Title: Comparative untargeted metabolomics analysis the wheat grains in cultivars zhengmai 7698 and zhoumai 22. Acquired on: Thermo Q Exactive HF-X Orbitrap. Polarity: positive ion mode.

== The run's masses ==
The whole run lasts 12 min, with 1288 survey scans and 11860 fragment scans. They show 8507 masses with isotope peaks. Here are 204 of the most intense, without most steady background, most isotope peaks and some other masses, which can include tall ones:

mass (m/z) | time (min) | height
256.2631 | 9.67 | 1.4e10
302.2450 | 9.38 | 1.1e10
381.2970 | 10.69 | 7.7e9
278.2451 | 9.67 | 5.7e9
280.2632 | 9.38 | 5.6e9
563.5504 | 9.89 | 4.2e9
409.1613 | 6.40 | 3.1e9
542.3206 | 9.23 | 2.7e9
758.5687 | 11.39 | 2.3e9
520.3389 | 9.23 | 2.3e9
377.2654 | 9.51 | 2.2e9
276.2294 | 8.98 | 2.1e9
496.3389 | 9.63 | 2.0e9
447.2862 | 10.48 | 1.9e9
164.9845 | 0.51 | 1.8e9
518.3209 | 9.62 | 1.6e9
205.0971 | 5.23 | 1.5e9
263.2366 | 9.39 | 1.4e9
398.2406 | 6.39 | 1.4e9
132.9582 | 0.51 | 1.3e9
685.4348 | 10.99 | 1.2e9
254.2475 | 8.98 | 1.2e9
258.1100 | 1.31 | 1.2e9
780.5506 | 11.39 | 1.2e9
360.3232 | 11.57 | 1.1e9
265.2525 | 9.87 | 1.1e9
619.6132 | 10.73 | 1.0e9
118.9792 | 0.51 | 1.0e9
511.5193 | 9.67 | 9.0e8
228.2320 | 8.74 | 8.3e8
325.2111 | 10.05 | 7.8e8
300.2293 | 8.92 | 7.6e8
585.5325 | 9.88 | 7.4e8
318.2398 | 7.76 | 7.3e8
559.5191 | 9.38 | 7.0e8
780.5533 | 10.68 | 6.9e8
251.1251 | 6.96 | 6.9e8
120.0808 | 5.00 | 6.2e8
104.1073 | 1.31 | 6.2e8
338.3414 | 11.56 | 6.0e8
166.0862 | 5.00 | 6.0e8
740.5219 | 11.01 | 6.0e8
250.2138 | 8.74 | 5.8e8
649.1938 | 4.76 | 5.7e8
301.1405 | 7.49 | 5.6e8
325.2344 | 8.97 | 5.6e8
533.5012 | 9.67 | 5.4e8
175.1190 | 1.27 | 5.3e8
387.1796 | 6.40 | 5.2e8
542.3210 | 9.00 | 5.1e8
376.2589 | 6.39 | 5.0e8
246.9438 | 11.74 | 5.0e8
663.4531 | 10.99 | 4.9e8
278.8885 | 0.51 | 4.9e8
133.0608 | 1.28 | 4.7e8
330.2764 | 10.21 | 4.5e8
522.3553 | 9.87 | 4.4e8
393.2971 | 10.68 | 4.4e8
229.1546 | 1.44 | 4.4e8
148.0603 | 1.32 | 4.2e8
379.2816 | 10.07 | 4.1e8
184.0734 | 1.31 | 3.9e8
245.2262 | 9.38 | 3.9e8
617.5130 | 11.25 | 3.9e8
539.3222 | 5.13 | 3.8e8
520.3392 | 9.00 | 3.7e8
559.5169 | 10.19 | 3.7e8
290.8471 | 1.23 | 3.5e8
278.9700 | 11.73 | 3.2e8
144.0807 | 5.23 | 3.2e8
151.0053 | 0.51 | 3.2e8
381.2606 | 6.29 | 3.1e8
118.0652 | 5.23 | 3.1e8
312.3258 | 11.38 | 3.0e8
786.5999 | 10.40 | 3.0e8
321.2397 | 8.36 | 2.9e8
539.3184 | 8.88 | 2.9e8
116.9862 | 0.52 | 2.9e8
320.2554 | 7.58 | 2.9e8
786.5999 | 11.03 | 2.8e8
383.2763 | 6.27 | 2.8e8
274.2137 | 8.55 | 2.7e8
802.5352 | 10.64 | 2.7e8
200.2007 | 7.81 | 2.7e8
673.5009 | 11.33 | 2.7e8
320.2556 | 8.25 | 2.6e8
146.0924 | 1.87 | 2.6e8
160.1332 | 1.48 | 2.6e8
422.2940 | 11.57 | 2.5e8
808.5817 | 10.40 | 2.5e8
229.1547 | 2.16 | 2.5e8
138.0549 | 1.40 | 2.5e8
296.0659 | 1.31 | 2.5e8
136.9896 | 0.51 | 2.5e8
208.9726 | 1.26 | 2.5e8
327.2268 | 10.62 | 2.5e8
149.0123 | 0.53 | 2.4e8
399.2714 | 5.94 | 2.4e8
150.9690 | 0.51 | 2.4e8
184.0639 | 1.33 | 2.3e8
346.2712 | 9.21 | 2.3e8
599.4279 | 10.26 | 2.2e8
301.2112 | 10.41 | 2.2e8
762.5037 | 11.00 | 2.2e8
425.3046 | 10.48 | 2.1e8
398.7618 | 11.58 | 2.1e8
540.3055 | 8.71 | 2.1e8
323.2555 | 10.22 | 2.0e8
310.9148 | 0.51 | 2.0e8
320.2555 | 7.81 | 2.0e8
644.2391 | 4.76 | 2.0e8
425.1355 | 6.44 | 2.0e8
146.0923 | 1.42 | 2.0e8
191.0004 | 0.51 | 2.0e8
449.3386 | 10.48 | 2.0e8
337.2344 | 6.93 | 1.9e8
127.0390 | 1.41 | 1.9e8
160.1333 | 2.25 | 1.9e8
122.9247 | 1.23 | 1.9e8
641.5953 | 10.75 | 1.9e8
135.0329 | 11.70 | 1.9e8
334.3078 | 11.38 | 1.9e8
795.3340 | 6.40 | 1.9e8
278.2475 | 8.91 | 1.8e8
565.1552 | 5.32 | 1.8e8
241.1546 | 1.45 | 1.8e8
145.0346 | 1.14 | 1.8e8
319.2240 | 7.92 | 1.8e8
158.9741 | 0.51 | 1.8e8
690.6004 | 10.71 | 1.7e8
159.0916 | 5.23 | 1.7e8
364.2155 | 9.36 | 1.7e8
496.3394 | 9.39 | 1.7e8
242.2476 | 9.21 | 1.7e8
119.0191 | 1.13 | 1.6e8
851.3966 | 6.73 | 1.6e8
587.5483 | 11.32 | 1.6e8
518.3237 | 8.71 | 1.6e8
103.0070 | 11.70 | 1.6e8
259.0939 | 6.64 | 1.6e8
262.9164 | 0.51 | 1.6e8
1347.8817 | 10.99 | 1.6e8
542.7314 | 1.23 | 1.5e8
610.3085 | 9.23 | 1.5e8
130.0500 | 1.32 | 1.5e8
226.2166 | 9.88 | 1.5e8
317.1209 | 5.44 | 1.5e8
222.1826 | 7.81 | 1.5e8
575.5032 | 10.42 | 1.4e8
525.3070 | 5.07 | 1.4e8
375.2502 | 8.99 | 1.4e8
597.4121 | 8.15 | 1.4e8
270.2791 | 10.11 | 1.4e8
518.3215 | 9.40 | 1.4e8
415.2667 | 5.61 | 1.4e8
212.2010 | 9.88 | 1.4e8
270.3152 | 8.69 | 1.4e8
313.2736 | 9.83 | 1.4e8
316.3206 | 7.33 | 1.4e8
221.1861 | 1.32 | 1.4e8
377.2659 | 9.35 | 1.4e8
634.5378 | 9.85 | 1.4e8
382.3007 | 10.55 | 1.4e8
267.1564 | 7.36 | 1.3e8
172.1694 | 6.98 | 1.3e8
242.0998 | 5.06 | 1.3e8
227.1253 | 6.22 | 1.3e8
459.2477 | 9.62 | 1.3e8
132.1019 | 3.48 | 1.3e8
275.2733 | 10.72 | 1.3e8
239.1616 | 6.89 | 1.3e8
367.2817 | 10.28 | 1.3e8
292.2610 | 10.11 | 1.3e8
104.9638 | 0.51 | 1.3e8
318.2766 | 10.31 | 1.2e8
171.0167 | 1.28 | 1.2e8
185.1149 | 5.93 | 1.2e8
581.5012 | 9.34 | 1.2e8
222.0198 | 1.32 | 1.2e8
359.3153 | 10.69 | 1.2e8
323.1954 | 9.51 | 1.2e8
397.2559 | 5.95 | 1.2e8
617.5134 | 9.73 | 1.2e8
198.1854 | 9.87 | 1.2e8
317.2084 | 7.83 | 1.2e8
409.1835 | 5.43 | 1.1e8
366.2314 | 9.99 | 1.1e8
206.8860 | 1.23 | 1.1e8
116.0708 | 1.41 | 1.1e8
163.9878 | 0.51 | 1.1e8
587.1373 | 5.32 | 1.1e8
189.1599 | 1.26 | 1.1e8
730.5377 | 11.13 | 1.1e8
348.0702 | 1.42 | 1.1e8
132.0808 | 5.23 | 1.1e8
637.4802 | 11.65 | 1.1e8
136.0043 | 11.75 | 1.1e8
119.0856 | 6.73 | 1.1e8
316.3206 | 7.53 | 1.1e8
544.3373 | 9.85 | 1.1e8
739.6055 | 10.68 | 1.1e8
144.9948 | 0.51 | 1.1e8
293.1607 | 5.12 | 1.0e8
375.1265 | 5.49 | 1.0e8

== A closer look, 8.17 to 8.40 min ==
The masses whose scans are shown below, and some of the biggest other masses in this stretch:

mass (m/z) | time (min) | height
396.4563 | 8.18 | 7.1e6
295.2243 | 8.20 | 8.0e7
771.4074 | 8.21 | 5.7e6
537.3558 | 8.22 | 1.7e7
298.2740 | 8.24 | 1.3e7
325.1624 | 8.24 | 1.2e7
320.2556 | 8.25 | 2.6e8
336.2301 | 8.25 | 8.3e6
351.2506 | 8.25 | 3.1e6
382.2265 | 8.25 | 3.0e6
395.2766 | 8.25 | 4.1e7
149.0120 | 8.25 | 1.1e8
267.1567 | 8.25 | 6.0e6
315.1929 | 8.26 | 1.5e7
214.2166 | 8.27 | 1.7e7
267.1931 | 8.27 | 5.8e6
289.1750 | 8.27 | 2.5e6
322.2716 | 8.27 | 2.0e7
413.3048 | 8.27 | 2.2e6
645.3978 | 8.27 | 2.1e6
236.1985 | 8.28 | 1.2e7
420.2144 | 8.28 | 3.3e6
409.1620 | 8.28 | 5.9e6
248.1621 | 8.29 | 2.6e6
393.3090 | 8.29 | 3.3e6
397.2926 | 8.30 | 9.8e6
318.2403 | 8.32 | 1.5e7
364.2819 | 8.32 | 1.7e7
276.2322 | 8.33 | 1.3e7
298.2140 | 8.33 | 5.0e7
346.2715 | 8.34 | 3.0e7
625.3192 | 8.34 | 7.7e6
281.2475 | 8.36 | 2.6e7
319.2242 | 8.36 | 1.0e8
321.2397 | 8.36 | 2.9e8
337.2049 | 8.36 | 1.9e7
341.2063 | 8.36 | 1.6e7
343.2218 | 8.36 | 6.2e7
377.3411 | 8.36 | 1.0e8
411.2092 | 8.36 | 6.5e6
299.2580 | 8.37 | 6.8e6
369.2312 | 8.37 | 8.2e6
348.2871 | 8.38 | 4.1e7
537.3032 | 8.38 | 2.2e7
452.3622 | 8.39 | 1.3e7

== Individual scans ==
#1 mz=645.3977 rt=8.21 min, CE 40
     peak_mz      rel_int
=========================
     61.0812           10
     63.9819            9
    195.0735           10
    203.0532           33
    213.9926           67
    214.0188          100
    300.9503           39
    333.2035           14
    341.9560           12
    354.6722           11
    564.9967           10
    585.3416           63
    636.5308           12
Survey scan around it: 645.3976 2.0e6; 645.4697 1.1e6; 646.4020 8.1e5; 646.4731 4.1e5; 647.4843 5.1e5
Tentative composition C35H58NaO9+. A better scan would help confirm this.

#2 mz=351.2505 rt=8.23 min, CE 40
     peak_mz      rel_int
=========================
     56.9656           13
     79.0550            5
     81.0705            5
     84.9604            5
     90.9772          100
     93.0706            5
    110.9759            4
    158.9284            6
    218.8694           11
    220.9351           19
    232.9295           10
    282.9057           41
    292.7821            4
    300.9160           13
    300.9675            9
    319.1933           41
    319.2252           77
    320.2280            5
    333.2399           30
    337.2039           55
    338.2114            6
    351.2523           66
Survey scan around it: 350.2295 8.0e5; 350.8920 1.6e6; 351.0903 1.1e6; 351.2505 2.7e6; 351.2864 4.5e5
Mass differences fit CH4O to 319.2252. Small ions: 93.0706 C7H9+, 81.0705 C6H9+. No confident formula. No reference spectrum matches. The spectrum may be mixed.

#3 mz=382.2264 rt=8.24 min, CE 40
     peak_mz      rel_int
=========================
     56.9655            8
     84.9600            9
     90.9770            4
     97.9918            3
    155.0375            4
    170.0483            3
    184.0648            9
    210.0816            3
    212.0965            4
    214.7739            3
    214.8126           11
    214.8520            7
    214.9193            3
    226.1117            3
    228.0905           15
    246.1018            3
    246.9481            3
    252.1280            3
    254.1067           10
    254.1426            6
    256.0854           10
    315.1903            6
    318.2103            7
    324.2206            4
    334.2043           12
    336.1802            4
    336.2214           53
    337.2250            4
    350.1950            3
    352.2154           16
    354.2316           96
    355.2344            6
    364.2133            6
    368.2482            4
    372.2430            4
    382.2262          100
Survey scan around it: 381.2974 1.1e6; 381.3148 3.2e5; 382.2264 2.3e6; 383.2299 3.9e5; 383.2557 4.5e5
Mass differences fit CO to 354.2316, CH2O2 to 336.2214. Ranked ion formulas (unconfirmed): C17H36NO6S+ 0.70. Top candidate: [M+H]+ of C17H35NO6S. Assuming C17H36NO6S+: assigned product ions: 354.2316 C16H36NO5S+, 352.2154 C16H34NO5S+, 336.2214 C16H34NO4S+, 334.2043 C16H32NO4S+, 324.2206 C15H34NO4S+, 318.2103 C16H32NO3S+, 256.0854 C8H18NO6S+, 254.1426 C10H24NO4S+, 254.1067 C9H20NO5S+, 228.0905 C7H18NO5S+, 184.0648 C5H14NO4S+, 155.0375 C4H11O4S+. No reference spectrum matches.

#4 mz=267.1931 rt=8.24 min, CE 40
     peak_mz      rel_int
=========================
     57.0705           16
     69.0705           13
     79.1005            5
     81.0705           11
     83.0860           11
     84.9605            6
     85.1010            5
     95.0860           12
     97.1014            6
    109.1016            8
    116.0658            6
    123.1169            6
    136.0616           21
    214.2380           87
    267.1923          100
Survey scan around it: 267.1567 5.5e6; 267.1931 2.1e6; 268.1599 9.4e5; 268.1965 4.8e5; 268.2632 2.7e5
Small ions: 97.1014 C7H13+, 85.1010 C6H13+, 83.0860 C6H11+, 69.0705 C5H9+, 57.0705 C4H9+. No confident formula. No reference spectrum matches. The spectrum may be mixed.

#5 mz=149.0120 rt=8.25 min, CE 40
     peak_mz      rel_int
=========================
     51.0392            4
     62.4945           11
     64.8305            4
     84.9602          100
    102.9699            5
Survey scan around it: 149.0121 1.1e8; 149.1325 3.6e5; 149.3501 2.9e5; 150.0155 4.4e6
Reads as calcium adduct ion (CaC3H9O4+). A better scan would help confirm this.

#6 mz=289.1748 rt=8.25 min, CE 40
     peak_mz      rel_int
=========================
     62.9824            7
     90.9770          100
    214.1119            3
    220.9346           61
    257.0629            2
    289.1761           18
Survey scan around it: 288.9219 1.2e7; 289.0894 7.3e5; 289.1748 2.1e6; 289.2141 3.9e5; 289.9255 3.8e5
Reads as inorganic or metal-containing ion. The spectrum may be mixed.

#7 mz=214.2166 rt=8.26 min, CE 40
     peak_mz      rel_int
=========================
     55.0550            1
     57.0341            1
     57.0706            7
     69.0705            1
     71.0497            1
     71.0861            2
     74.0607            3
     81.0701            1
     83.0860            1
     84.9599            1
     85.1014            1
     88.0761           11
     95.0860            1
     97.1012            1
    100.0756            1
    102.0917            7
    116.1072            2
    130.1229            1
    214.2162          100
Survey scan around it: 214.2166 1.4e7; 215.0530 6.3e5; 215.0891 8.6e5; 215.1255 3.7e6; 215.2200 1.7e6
[M+H]+ of C13H27NO; a weak lead is Tridecanamide, CCCCCCCCCCCCC(N)=O or something close to it. Likely class: Fatty Acyls.
Peak assignments: 55.0550 C4H7+; 57.0341 C3H5O+; 57.0706 C4H9+; 69.0705 C5H9+; 71.0497 C4H7O+; 71.0861 C5H11+; 74.0607 C3H8NO+; 81.0701 C6H9+; 83.0860 C6H11+; 85.1014 C6H13+; 88.0761 C4H10NO+; 95.0860 C7H11+; 97.1012 C7H13+; 100.0756 C5H10NO+; 102.0917 C5H12NO+; 116.1072 C6H14NO+; 130.1229 C7H16NO+; 214.2162 C13H28NO+ (precursor)

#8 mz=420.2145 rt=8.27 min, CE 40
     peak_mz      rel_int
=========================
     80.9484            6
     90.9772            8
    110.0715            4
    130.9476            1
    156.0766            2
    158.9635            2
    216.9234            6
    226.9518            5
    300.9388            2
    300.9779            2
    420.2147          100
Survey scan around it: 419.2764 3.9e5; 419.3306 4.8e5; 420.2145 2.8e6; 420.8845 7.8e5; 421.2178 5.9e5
Small ions: 156.0766 C6H10N3O2+, 110.0715 C5H8N3+. Possible markers: 110.0715 (histidine immonium). No confident formula. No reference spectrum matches.

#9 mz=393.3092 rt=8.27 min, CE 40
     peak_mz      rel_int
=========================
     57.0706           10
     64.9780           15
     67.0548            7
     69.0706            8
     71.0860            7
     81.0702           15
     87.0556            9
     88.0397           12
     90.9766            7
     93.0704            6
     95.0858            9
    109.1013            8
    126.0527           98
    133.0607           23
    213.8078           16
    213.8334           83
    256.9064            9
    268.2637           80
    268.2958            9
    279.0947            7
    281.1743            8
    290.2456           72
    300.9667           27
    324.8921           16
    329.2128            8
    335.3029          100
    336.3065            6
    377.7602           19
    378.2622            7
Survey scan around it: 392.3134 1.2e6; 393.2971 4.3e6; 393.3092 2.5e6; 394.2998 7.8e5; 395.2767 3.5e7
Small ions: 109.1013 C8H13+, 95.0858 C7H11+, 93.0704 C7H9+, 88.0397 C3H6NO2+, 87.0556 C3H7N2O+, 81.0702 C6H9+, 71.0860 C5H11+, 69.0706 C5H9+, 67.0548 C5H7+, 57.0706 C4H9+. No confident formula. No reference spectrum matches. The spectrum may be mixed.

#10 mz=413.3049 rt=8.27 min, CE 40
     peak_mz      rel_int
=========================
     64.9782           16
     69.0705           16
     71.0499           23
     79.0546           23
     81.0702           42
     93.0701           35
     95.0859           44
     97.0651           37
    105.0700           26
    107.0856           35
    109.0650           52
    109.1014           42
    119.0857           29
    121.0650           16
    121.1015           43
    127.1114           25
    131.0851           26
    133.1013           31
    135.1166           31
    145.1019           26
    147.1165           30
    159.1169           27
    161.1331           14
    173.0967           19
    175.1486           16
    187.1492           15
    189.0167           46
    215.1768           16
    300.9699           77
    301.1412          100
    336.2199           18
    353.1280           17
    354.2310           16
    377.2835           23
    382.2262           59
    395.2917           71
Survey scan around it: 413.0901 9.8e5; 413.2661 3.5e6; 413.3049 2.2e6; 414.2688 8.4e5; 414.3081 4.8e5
C27H41O3+; most likely C27H40O3 as [M+H]+. No structure assigned. The spectrum may be mixed.
Peak assignments: 69.0705 C5H9+; 71.0499 C4H7O+; 79.0546 C6H7+; 81.0702 C6H9+; 93.0701 C7H9+; 95.0859 C7H11+; 97.0651 C6H9O+; 105.0700 C8H9+; 107.0856 C8H11+; 109.0650 C7H9O+; 109.1014 C8H13+; 119.0857 C9H11+; 121.0650 C8H9O+; 121.1015 C9H13+; 127.1114 C8H15O+; 131.0851 C10H11+; 133.1013 C10H13+; 135.1166 C10H15+; 145.1019 C11H13+; 147.1165 C11H15+; 159.1169 C12H15+; 161.1331 C12H17+; 173.0967 C12H13O+; 175.1486 C13H19+; 187.1492 C14H19+; 377.2835 C27H37O+

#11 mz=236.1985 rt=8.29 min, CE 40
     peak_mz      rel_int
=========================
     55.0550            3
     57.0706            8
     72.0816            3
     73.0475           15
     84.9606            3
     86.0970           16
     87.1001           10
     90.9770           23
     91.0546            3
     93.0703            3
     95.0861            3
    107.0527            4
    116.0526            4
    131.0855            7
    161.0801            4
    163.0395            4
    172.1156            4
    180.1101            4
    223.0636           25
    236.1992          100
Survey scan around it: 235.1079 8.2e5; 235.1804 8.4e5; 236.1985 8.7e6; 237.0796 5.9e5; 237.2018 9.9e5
Comes out with scan 7, and together they fit one molecule, C13H27NO, as [M+H]+ there and [M+Na]+ here. So this ion is probably C13H27NNaO+.

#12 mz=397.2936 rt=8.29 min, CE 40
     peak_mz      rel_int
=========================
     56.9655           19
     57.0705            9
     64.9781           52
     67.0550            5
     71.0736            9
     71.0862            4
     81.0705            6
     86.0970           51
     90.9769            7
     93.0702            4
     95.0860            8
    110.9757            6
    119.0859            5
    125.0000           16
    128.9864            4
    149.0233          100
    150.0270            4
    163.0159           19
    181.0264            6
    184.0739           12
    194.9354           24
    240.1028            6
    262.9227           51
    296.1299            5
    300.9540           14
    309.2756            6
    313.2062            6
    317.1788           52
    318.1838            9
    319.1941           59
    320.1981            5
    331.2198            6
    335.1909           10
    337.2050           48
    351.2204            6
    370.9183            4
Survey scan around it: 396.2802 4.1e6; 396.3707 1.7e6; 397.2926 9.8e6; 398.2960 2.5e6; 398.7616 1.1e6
Small ions: 119.0859 C9H11+, 95.0860 C7H11+, 86.0970 C5H12N+, 81.0705 C6H9+, 67.0550 C5H7+, 57.0705 C4H9+. No confident formula. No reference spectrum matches.

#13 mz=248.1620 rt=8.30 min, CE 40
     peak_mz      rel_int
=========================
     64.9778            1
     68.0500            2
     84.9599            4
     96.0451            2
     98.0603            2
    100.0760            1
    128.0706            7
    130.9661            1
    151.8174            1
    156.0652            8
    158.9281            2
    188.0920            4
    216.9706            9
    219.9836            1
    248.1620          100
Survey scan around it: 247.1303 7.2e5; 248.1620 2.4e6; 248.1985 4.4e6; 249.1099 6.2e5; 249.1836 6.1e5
Small ions: 100.0760 C5H10NO+, 98.0603 C5H8NO+, 96.0451 C5H6NO+, 68.0500 C4H6N+. No confident formula. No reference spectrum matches. The spectrum may be mixed.

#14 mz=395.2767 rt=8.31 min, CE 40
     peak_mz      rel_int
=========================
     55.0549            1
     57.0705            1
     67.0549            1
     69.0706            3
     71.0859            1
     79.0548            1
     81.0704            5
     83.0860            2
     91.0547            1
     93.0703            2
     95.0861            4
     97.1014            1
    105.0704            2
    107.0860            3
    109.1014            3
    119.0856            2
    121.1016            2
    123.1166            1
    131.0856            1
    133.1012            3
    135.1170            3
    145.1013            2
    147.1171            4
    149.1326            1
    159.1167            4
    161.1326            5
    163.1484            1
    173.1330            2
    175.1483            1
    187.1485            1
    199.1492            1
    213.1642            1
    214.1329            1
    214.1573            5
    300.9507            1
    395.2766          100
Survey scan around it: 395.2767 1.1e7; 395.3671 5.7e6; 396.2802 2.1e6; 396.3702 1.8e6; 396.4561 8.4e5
Small ions: 173.1330 C13H17+, 163.1484 C12H19+, 161.1326 C12H17+, 159.1167 C12H15+, 149.1326 C11H17+, 147.1171 C11H15+, 145.1013 C11H13+, 135.1170 C10H15+, 133.1012 C10H13+, 131.0856 C10H11+, 123.1166 C9H15+, 121.1016 C9H13+, 119.0856 C9H11+, 109.1014 C8H13+, 107.0860 C8H11+, 105.0704 C8H9+, 97.1014 C7H13+, 95.0861 C7H11+, 93.0703 C7H9+, 91.0547 C7H7+, 83.0860 C6H11+, 81.0704 C6H9+, 79.0548 C6H7+, 71.0859 C5H11+, 69.0706 C5H9+, 67.0549 C5H7+, 57.0705 C4H9+, 55.0549 C4H7+. Possible markers: 91.0547 (benzyl or tropylium). Ranked ion formulas (unconfirmed): C21H40NaO5+ 0.16. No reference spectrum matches.

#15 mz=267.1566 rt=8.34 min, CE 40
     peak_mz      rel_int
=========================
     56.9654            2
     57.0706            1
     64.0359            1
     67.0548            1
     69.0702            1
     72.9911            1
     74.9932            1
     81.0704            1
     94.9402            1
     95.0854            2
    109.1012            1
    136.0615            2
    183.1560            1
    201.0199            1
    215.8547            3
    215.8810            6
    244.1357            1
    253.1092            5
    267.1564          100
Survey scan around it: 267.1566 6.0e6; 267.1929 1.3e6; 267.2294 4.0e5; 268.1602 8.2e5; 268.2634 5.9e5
Composition C13H24NaO4+; not identified further. A better scan would help confirm this.

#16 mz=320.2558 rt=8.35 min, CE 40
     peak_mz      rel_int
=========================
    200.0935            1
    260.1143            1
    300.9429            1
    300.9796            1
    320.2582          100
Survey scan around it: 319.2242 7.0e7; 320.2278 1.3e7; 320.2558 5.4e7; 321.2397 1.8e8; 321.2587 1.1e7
Composition C18H35NNaO2+; not identified further. This ion alone may not settle the call.

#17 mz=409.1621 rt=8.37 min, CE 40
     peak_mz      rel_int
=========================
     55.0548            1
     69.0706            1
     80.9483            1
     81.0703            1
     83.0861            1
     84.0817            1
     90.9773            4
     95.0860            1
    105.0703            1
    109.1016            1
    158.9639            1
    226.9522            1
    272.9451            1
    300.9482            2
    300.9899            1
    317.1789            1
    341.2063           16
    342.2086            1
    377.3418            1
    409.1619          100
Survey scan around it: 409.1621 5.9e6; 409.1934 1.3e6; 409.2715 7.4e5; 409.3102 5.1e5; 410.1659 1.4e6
Tentative composition C22H26NaO6+. A better scan would help confirm this.

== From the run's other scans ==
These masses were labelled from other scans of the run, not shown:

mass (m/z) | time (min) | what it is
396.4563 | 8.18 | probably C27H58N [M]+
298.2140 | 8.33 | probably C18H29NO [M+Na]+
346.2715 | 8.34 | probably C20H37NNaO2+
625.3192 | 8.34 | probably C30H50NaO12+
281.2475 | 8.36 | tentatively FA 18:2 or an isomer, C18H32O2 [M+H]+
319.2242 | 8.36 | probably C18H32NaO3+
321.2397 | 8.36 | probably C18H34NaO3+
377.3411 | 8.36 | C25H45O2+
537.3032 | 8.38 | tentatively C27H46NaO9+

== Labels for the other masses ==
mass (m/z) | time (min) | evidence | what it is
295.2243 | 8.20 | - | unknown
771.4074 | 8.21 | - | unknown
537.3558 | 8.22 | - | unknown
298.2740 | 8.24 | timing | probably [M+H]+ of the molecule that gives 320.2556 (C18H35NO2)
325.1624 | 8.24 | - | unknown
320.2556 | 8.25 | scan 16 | probably C18H35NNaO2+, which with 298.2740 and 336.2301 fits [M+Na]+ of C18H35NO2
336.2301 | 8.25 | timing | probably [M+K]+ of the molecule that gives 320.2556 (C18H35NO2)
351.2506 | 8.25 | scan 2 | unknown
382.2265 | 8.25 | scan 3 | unknown
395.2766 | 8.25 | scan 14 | unknown
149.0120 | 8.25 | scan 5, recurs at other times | probably a calcium adduct ion (perhaps background, or a peak's tail)
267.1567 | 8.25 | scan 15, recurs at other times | probably C13H24NaO4+ (perhaps background, or a peak's tail)
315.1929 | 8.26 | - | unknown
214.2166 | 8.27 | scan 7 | tentatively Tridecanamide or an isomer, C13H27NO [M+H]+
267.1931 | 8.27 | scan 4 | unknown
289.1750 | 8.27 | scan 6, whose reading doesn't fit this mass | unknown
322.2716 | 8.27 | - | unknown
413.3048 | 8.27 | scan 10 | probably C27H40O3 [M+H]+ (the spectrum may be mixed)
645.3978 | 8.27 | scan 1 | tentatively C35H58NaO9+
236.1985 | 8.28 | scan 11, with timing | probably [M+Na]+ of the molecule that gives 214.2166 (tentatively Tridecanamide or an isomer)
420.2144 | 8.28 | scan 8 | unknown
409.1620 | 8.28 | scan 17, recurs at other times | tentatively C22H26NaO6+ (perhaps background, or a peak's tail)
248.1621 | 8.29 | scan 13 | unknown
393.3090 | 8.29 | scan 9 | unknown
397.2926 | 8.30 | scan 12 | unknown
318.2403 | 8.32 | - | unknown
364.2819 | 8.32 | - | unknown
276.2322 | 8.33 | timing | probably [M+H]+ of the molecule that gives 298.2140 (C18H29NO)
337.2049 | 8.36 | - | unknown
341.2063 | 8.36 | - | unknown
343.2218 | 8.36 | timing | probably [M+2Na-H]+ of the molecule that gives 321.2397 (C18H34O3)
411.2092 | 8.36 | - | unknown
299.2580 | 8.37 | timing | probably [M+H]+ of the molecule that gives 321.2397 (C18H34O3)
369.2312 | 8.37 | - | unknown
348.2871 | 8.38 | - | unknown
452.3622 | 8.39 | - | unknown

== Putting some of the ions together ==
- At 8.25 min, 3 masses probably come from one molecule, C18H35NO2: 320.2556 [M+Na]+, 298.2740 [M+H]+ and 336.2301 [M+K]+.
- At 8.27 min, 2 masses probably come from one molecule, tentatively Tridecanamide or an isomer (C13H27NO): 214.2166 [M+H]+ and 236.1985 [M+Na]+.
- At 8.33 min, 2 masses probably come from one molecule, C18H29NO: 298.2140 [M+Na]+ and 276.2322 [M+H]+.
- At 8.36 min, 3 masses probably come from one molecule, C18H34O3: 321.2397 [M+Na]+, 299.2580 [M+H]+ and 343.2218 [M+2Na-H]+.